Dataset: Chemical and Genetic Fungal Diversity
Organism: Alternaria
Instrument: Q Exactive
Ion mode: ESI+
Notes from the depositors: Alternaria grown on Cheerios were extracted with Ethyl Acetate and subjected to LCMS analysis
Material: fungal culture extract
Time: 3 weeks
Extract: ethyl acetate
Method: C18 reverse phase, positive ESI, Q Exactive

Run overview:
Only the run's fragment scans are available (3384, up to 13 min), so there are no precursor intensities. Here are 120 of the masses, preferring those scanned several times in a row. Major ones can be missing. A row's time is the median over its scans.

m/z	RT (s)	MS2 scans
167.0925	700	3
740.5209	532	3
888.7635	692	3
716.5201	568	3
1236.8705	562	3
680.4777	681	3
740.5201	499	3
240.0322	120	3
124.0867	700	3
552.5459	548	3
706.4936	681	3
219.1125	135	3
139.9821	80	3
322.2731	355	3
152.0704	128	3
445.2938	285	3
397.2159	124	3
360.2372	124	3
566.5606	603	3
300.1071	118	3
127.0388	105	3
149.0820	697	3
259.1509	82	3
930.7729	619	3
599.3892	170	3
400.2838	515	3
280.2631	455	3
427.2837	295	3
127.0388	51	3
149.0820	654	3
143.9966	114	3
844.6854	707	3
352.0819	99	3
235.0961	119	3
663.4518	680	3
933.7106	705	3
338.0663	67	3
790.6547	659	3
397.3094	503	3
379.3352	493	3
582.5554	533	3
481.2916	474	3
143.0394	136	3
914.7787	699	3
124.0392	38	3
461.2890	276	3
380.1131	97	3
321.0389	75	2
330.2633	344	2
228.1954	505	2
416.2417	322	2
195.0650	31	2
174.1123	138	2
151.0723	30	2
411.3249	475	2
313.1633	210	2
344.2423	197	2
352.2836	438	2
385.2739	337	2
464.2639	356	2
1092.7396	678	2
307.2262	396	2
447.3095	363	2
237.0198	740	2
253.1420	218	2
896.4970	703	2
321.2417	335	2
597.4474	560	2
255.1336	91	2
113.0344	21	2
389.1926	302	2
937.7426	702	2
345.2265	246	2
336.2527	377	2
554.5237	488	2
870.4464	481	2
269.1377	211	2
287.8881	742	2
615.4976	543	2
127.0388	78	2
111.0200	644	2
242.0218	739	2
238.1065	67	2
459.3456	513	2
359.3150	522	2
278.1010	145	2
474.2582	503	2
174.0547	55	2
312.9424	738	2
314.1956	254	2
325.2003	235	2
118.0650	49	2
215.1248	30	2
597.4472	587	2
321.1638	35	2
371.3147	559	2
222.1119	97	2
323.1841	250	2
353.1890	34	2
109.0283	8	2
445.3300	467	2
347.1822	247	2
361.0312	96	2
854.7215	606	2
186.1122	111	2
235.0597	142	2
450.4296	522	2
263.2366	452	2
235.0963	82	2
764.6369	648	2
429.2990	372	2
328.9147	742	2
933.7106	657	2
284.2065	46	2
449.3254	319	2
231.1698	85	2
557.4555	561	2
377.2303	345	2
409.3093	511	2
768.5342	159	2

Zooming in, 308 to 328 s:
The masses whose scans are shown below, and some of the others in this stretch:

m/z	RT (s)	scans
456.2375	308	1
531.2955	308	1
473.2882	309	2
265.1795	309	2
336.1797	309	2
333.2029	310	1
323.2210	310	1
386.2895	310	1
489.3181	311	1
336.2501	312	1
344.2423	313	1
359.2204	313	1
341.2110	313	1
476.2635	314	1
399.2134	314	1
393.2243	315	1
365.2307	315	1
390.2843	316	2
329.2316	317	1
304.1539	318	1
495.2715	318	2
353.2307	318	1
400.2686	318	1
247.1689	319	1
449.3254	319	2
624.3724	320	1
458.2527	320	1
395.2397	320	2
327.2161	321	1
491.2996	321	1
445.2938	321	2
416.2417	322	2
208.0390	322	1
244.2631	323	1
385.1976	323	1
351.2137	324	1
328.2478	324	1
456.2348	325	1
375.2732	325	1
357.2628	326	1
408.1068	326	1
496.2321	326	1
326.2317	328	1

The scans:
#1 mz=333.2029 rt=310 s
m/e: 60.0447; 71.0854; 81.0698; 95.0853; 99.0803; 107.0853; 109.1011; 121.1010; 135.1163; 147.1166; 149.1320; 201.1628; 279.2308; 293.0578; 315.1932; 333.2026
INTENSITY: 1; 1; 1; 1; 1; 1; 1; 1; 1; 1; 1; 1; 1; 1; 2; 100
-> Composition C18H30NaO4+; not identified further. This ion alone may not settle the call.
Peak assignments: 71.0854 C5H11+ | 81.0698 C6H9+ | 95.0853 C7H11+ | 99.0803 C6H11O+ | 107.0853 C8H11+ | 109.1011 C8H13+ | 135.1163 C10H15+ | 147.1166 C11H15+ | 149.1320 C11H17+ | 201.1628 C15H21+ | 315.1932 C18H28NaO3+ (loss of H2O) | 333.2026 C18H30NaO4+ precursor

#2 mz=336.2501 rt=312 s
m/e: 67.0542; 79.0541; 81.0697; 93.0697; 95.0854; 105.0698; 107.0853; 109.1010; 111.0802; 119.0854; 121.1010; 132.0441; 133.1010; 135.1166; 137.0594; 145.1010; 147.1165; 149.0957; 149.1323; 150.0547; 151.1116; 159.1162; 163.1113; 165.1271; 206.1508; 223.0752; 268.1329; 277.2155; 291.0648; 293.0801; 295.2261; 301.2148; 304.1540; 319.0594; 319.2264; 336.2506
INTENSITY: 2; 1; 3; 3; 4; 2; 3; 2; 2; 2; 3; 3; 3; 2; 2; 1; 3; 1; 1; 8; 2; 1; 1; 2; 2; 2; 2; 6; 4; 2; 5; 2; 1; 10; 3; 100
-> Composition C18H35NNaO3+; not identified further. This ion alone may not settle the call.
Peak assignments: 67.0542 C5H7+ | 79.0541 C6H7+ | 81.0697 C6H9+ | 93.0697 C7H9+ | 95.0854 C7H11+ | 105.0698 C8H9+ | 107.0853 C8H11+ | 109.1010 C8H13+ | 111.0802 C7H11O+ | 119.0854 C9H11+ | 133.1010 C10H13+ | 135.1166 C10H15+ | 137.0594 C8H9O2+ | 145.1010 C11H13+ | 147.1165 C11H15+ | 149.0957 C10H13O+ | 149.1323 C11H17+ | 151.1116 C10H15O+ | 159.1162 C12H15+ | 163.1113 C11H15O+ | 165.1271 C11H17O+ | 206.1508 C11H21NNaO+ | 277.2155 C18H29O2+ | 295.2261 C18H31O3+ | 336.2506 C18H35NNaO3+ precursor

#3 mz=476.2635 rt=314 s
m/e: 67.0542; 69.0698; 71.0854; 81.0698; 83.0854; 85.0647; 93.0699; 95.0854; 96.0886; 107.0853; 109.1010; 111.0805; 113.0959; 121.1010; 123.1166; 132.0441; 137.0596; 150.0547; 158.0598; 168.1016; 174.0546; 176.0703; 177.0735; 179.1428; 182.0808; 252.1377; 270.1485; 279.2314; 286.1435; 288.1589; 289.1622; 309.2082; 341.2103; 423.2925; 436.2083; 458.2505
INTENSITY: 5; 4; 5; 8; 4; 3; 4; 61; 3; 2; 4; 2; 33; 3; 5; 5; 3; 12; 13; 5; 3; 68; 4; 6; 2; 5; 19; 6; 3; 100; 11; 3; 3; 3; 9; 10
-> Ion C26H38NO7+, likely [M+H]+ of C26H37NO7; structure open.
Peak assignments: 67.0542 C5H7+ | 71.0854 C5H11+ | 81.0698 C6H9+ | 83.0854 C6H11+ | 95.0854 C7H11+ | 109.1010 C8H13+ | 113.0959 C7H13O+ | 123.1166 C9H15+ | 132.0441 C8H6NO+ | 150.0547 C8H8NO2+ | 158.0598 C10H8NO+ | 168.1016 C9H14NO2+ | 176.0703 C10H10NO2+ | 179.1428 C12H19O+ | 252.1377 C17H18NO+ | 270.1485 C17H20NO2+ | 279.2314 C18H31O2+ | 288.1589 C17H22NO3+

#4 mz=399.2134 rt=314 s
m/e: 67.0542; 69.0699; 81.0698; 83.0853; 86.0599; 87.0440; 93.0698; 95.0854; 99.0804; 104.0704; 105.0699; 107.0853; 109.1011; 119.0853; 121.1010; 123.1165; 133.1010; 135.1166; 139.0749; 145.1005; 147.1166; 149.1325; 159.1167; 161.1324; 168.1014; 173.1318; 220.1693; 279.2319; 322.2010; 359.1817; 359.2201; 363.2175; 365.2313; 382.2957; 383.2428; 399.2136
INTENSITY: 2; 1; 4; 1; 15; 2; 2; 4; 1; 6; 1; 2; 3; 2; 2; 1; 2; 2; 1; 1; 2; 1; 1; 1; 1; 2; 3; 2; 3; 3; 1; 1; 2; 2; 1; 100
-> Ion C22H32NaO5+, likely [M+Na]+ of C22H32O5; structure open. This scan alone may not settle the call.
Peak assignments: 67.0542 C5H7+ | 69.0699 C5H9+ | 81.0698 C6H9+ | 83.0853 C6H11+ | 87.0440 C4H7O2+ | 93.0698 C7H9+ | 95.0854 C7H11+ | 99.0804 C6H11O+ | 105.0699 C8H9+ | 107.0853 C8H11+ | 109.1011 C8H13+ | 119.0853 C9H11+ | 123.1165 C9H15+ | 133.1010 C10H13+ | 135.1166 C10H15+ | 139.0749 C8H11O2+ | 145.1005 C11H13+ | 147.1166 C11H15+ | 149.1325 C11H17+ | 159.1167 C12H15+ | 161.1324 C12H17+ | 173.1318 C13H17+ | 279.2319 C18H31O2+ | 359.1817 C19H28NaO5+ (loss of C3H4) | 359.2201 C22H31O4+ (loss of HNaO) | 399.2136 C22H32NaO5+ precursor

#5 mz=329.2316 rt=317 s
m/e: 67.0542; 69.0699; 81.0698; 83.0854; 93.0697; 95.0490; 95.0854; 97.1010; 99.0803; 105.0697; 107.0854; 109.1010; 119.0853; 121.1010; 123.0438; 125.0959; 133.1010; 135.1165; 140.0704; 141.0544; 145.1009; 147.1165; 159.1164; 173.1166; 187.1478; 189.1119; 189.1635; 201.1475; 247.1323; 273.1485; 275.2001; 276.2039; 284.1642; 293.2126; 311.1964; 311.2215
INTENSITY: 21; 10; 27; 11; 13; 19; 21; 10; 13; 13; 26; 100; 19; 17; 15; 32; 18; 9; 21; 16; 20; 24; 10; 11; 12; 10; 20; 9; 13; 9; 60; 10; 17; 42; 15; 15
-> Composition C18H33O5+; not identified further.
Peak assignments: 67.0542 C5H7+ | 69.0699 C5H9+ | 81.0698 C6H9+ | 83.0854 C6H11+ | 93.0697 C7H9+ | 95.0490 C6H7O+ | 95.0854 C7H11+ | 97.1010 C7H13+ | 99.0803 C6H11O+ | 105.0697 C8H9+ | 107.0854 C8H11+ | 109.1010 C8H13+ | 119.0853 C9H11+ | 123.0438 C7H7O2+ | 125.0959 C8H13O+ | 133.1010 C10H13+ | 135.1165 C10H15+ | 141.0544 C7H9O3+ | 145.1009 C11H13+ | 147.1165 C11H15+ | 159.1164 C12H15+ | 173.1166 C9H17O3+ | 189.1119 C9H17O4+ | 201.1475 C11H21O3+ | 275.2001 C18H27O2+ (loss of 3 H2O) | 311.2215 C18H31O4+ (loss of H2O)

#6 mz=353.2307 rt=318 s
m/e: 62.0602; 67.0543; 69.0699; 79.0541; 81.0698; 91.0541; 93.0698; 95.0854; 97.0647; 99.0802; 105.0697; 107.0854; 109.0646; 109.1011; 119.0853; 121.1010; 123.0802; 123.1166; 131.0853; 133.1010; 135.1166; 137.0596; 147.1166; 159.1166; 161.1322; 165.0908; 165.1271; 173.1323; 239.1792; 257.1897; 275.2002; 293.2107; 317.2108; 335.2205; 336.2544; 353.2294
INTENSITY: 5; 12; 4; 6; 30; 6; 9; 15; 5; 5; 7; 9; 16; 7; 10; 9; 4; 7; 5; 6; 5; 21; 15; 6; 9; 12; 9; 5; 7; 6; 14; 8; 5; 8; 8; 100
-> Precursor loses H2O to 335.2205, 2 H2O to 317.2108, C2H4O2 to 293.2107. Low-mass fragments fit 173.1323 C13H17+, 165.1271 C11H17O+, 165.0908 C10H13O2+, 161.1322 C12H17+, 159.1166 C12H15+, 147.1166 C11H15+, 137.0596 C8H9O2+, 135.1166 C10H15+, 133.1010 C10H13+, 131.0853 C10H11+, 123.1166 C9H15+, 123.0802 C8H11O+, 119.0853 C9H11+, 109.1011 C8H13+, 109.0646 C7H9O+, 107.0854 C8H11+, 105.0697 C8H9+, 99.0802 C6H11O+, 97.0647 C6H9O+, 95.0854 C7H11+, 93.0698 C7H9+, 91.0541 C7H7+, 81.0698 C6H9+, 79.0541 C6H7+, 69.0699 C5H9+, 67.0543 C5H7+, 62.0602 C2H8NO+.

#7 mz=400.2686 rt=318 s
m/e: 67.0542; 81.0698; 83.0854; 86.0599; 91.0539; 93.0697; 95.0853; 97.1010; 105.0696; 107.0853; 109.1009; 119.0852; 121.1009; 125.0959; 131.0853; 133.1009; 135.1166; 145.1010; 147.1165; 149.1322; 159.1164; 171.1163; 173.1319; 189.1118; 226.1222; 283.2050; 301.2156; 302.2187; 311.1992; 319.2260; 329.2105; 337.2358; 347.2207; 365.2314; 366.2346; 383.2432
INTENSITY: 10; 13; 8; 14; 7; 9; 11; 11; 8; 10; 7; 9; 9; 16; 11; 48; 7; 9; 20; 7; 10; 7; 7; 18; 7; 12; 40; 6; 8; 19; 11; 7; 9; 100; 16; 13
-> Composition C21H38NO6+; not identified further.
Peak assignments: 67.0542 C5H7+ | 81.0698 C6H9+ | 83.0854 C6H11+ | 91.0539 C7H7+ | 93.0697 C7H9+ | 95.0853 C7H11+ | 97.1010 C7H13+ | 105.0696 C8H9+ | 107.0853 C8H11+ | 109.1009 C8H13+ | 119.0852 C9H11+ | 125.0959 C8H13O+ | 131.0853 C10H11+ | 133.1009 C10H13+ | 135.1166 C10H15+ | 145.1010 C11H13+ | 147.1165 C11H15+ | 149.1322 C11H17+ | 159.1164 C12H15+ | 171.1163 C13H15+ | 173.1319 C13H17+ | 189.1118 C9H17O4+ | 283.2050 C20H27O+ | 301.2156 C20H29O2+ | 311.1992 C21H27O2+ | 319.2260 C20H31O3+ | 329.2105 C21H29O3+ | 337.2358 C20H33O4+ (loss of CH5NO2) | 347.2207 C21H31O4+ (loss of 2 H2O + NH3) | 365.2314 C21H33O5+ (loss of H2O + NH3) | 383.2432 C21H35O6+ (loss of NH3)

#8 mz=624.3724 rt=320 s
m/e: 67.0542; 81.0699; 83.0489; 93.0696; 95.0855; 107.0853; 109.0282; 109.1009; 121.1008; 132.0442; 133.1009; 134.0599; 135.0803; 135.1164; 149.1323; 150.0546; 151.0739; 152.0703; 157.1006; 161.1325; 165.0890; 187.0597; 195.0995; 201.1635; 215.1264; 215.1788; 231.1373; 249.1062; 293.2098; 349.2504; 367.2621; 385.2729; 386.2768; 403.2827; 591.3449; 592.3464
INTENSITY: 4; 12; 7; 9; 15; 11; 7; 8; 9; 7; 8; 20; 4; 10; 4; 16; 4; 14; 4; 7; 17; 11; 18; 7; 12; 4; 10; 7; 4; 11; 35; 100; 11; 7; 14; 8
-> Low-mass fragments fit 161.1325 C12H17+, 152.0703 C8H10NO2+, 135.1164 C10H15+, 133.1009 C10H13+, 109.1009 C8H13+, 109.0282 C6H5O2+, 107.0853 C8H11+, 95.0855 C7H11+, 93.0696 C7H9+, 83.0489 C5H7O+, 81.0699 C6H9+.

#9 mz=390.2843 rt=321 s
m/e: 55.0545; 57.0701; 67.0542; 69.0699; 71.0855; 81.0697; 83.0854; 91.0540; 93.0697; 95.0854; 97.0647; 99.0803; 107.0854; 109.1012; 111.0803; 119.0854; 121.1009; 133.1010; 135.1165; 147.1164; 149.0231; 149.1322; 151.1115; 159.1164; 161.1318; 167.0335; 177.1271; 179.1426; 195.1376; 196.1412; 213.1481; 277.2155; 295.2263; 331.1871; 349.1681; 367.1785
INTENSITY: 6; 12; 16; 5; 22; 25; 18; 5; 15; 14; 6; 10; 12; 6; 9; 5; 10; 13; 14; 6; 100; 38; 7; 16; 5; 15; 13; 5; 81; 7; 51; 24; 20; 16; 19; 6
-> Ion C20H40NO6+, likely [M+NH4]+ of C20H36O6; structure open.
Peak assignments: 55.0545 C4H7+ | 57.0701 C4H9+ | 67.0542 C5H7+ | 69.0699 C5H9+ | 71.0855 C5H11+ | 81.0697 C6H9+ | 83.0854 C6H11+ | 91.0540 C7H7+ | 93.0697 C7H9+ | 95.0854 C7H11+ | 97.0647 C6H9O+ | 99.0803 C6H11O+ | 107.0854 C8H11+ | 109.1012 C8H13+ | 111.0803 C7H11O+ | 119.0854 C9H11+ | 133.1010 C10H13+ | 135.1165 C10H15+ | 147.1164 C11H15+ | 149.0231 C8H5O3+ | 149.1322 C11H17+ | 151.1115 C10H15O+ | 159.1164 C12H15+ | 161.1318 C12H17+ | 167.0335 C8H7O4+ | 177.1271 C12H17O+ | 179.1426 C12H19O+ | 195.1376 C12H19O2+ | 213.1481 C12H21O3+ | 277.2155 C18H29O2+ | 295.2263 C18H31O3+

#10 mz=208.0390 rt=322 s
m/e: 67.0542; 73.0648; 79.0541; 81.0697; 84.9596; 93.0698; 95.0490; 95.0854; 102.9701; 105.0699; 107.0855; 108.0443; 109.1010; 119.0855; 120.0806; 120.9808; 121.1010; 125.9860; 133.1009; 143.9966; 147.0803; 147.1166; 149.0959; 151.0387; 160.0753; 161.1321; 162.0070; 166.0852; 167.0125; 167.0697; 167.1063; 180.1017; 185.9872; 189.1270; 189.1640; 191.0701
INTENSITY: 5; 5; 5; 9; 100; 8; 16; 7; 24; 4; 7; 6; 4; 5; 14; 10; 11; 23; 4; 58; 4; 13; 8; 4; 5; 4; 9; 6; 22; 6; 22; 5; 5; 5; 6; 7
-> Reads as calcium adduct ion (CaC7H10N3O2+). This scan alone may not settle the call.

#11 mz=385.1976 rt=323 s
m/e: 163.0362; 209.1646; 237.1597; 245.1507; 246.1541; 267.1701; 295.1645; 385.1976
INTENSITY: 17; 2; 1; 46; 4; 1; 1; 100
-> Ion C21H30NaO5+, likely [M+Na]+ of C21H30O5; structure open.
Chance of each structure for C21H30O5 [M+Na]+: 0.06 Talarolutin A, CC1CC(=O)C2=C(O1)OC1(C)CCC3C(C)(C)C(O)CC(=O)C3(C)C1C2 | 0.04 CC1CC(=O)C2=C(O1)OC1(C)CCC3(O)C(C)(C)CCC(=O)C3(C)C1C2 | 0.90 something else
Peak assignments: 163.0362 C7H8NaO3+ | 245.1507 C14H22NaO2+ | 385.1976 C21H30NaO5+ precursor

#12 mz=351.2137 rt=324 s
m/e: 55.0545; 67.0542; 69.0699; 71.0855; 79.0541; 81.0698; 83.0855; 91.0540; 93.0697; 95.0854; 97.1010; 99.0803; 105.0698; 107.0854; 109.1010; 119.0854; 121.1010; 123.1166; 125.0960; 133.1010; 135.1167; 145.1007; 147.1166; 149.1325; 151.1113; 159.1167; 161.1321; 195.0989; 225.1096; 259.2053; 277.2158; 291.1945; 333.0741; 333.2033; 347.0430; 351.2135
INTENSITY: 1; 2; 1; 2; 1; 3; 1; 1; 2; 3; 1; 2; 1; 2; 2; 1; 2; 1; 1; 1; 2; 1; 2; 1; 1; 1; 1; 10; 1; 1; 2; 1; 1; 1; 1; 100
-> Ion C18H32NaO5+, likely [M+Na]+ of C18H32O5; structure open. Class: Fatty Acyls.
Peak assignments: 55.0545 C4H7+ | 67.0542 C5H7+ | 69.0699 C5H9+ | 71.0855 C5H11+ | 79.0541 C6H7+ | 81.0698 C6H9+ | 83.0855 C6H11+ | 91.0540 C7H7+ | 93.0697 C7H9+ | 95.0854 C7H11+ | 97.1010 C7H13+ | 99.0803 C6H11O+ | 105.0698 C8H9+ | 107.0854 C8H11+ | 109.1010 C8H13+ | 119.0854 C9H11+ | 123.1166 C9H15+ | 125.0960 C8H13O+ | 133.1010 C10H13+ | 135.1167 C10H15+ | 145.1007 C11H13+ | 147.1166 C11H15+ | 149.1325 C11H17+ | 151.1113 C10H15O+ | 159.1167 C12H15+ | 161.1321 C12H17+ | 195.0989 C9H16NaO3+ | 225.1096 C10H18NaO4+ | 259.2053 C18H27O+ | 277.2158 C18H29O2+ | 291.1945 C18H27O3+ | 333.2033 C18H30NaO4+ (loss of H2O) | 351.2135 C18H32NaO5+ precursor

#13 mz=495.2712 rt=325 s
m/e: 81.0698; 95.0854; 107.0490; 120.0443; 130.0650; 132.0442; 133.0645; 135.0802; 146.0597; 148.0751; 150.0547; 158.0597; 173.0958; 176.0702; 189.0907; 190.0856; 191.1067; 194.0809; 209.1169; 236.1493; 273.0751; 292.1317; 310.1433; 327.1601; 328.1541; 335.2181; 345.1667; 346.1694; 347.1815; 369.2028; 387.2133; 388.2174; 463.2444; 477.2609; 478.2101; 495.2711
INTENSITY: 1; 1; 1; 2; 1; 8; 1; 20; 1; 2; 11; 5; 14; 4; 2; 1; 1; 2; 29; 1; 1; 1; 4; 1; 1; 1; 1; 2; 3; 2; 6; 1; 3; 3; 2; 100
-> Ion C28H40NaO6+, likely [M+Na]+ of C28H40O6; structure open. This scan alone may not settle the call.
Peak assignments: 135.0802 C9H11O+ | 173.0958 C12H13O+ | 189.0907 C12H13O2+ | 209.1169 C12H17O3+ | 345.1667 C18H26NaO5+ | 347.1815 C18H28NaO5+ | 369.2028 C21H30NaO4+ | 387.2133 C21H32NaO5+ | 463.2444 C27H36NaO5+ (loss of CH4O) | 477.2609 C28H38NaO5+ (loss of H2O) | 495.2711 C28H40NaO6+ precursor

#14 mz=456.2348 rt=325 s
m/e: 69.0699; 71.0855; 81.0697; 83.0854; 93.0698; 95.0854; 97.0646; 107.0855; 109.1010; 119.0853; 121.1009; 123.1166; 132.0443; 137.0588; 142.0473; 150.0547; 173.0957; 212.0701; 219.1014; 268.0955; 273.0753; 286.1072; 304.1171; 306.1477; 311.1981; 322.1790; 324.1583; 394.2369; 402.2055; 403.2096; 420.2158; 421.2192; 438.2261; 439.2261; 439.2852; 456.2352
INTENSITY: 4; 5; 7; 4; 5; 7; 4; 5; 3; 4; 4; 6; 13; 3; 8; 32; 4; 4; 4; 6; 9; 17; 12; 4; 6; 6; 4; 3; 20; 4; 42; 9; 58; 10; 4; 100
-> Best ion formula, uncertain: C26H34NO6+.
Peak assignments: 69.0699 C5H9+ | 71.0855 C5H11+ | 81.0697 C6H9+ | 83.0854 C6H11+ | 93.0698 C7H9+ | 95.0854 C7H11+ | 97.0646 C6H9O+ | 107.0855 C8H11+ | 109.1010 C8H13+ | 119.0853 C9H11+ | 123.1166 C9H15+ | 132.0443 C8H6NO+ | 137.0588 C8H9O2+ | 150.0547 C8H8NO2+ | 173.0957 C12H13O+ | 212.0701 C13H10NO2+ | 219.1014 C13H15O3+ | 268.0955 C16H14NO3+ | 273.0753 C15H13O5+ | 286.1072 C16H16NO4+ | 304.1171 C16H18NO5+ | 306.1477 C20H20NO2+ | 322.1790 C21H24NO2+ | 324.1583 C20H22NO3+ | 394.2369 C25H32NO3+ (loss of CH2O3) | 402.2055 C26H28NO3+ (loss of 3 H2O) | 420.2158 C26H30NO4+ (loss of 2 H2O) | 438.2261 C26H32NO5+ (loss of H2O) | 456.2352 C26H34NO6+ precursor

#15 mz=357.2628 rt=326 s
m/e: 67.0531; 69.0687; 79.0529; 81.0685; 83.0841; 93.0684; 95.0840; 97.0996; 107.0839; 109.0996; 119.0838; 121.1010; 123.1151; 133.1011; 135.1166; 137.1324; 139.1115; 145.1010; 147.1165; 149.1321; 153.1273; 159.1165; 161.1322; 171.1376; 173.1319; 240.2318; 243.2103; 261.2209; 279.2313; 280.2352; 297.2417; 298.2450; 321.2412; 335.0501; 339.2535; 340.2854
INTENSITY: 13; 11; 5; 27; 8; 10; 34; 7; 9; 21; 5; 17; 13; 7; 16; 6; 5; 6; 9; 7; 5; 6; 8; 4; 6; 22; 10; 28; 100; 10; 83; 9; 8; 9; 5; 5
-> Ion C20H37O5+, likely [M+H]+ of C20H36O5; structure open. This scan alone may not settle the call.
Peak assignments: 133.1011 C10H13+ | 135.1166 C10H15+ | 137.1324 C10H17+ | 139.1115 C9H15O+ | 145.1010 C11H13+ | 147.1165 C11H15+ | 149.1321 C11H17+ | 153.1273 C10H17O+ | 159.1165 C12H15+ | 161.1322 C12H17+ | 171.1376 C10H19O2+ | 173.1319 C13H17+ | 243.2103 C18H27+ | 261.2209 C18H29O+ | 279.2313 C18H31O2+ (loss of C2H6O3) | 297.2417 C18H33O3+ (loss of C2H4O2) | 321.2412 C20H33O3+ (loss of 2 H2O) | 339.2535 C20H35O4+ (loss of H2O)

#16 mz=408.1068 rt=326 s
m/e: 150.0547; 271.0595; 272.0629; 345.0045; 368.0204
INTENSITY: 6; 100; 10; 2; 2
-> Candidate ion formulas, none certain: C20H20F2NO4S+, score 0.28.

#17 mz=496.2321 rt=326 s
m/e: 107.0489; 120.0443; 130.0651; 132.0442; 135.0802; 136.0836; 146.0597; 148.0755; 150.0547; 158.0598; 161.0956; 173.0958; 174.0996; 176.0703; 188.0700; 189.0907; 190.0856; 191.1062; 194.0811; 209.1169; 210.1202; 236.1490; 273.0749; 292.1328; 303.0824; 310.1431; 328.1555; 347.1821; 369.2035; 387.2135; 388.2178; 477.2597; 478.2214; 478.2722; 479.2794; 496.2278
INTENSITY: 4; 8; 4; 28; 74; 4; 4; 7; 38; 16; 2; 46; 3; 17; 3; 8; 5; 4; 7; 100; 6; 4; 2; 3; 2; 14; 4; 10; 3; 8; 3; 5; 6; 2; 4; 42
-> Composition C28H34NO7+; not identified further. Class: Benzene and substituted derivatives.
Peak assignments: 120.0443 C7H6NO+ | 130.0651 C9H8N+ | 132.0442 C8H6NO+ | 135.0802 C9H11O+ | 146.0597 C9H8NO+ | 148.0755 C9H10NO+ | 150.0547 C8H8NO2+ | 158.0598 C10H8NO+ | 173.0958 C12H13O+ | 176.0703 C10H10NO2+ | 189.0907 C12H13O2+ | 190.0856 C11H12NO2+ | 191.1062 C12H15O2+ | 194.0811 C10H12NO3+ | 209.1169 C12H17O3+ | 310.1431 C19H20NO3+ | 478.2214 C28H32NO6+ (loss of H2O) | 496.2278 C28H34NO7+ precursor

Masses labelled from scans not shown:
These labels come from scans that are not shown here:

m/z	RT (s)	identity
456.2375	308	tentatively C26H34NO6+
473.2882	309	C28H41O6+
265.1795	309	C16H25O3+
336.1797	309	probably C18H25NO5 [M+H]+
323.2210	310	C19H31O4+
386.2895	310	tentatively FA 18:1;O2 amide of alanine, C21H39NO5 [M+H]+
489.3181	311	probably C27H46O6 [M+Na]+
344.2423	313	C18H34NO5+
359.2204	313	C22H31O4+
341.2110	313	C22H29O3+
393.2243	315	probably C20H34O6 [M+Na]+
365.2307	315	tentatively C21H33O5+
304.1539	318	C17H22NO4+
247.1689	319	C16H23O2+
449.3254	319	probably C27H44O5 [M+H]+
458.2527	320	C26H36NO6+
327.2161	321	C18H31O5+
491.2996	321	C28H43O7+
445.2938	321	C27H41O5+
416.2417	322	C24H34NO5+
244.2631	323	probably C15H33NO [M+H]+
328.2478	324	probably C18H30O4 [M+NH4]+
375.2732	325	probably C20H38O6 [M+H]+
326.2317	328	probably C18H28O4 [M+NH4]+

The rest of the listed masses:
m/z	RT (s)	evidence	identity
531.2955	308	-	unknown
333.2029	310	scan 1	probably C18H30NaO4+
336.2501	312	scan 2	probably C18H35NNaO3+
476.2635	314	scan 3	probably C26H37NO7 [M+H]+
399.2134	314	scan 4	probably C22H32O5 [M+Na]+
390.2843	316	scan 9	probably C20H36O6 [M+NH4]+
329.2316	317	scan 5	C18H33O5+
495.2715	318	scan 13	probably C28H40O6 [M+Na]+
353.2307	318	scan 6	unknown
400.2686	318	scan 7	C21H38NO6+
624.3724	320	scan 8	unknown
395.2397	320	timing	probably [M+Na]+ of the molecule that gives 390.2843 (C20H36O6)
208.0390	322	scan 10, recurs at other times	probably a calcium adduct ion (perhaps background, or a peak's tail)
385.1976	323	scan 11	probably C21H30O5 [M+Na]+
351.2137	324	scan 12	probably C18H32O5 [M+Na]+
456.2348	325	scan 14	tentatively C26H34NO6+
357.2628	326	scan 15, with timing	probably [M+H-H2O]+ of the molecule that gives 375.2732 (C20H38O6)
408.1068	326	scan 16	unknown
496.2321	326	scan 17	C28H34NO7+

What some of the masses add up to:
- At 316 s, 2 masses probably come from one molecule, C20H36O6: 390.2843 [M+NH4]+ and 395.2397 [M+Na]+.
- At 325 s, 2 masses probably come from one molecule, C20H38O6: 375.2732 [M+H]+ and 357.2628 [M+H-H2O]+.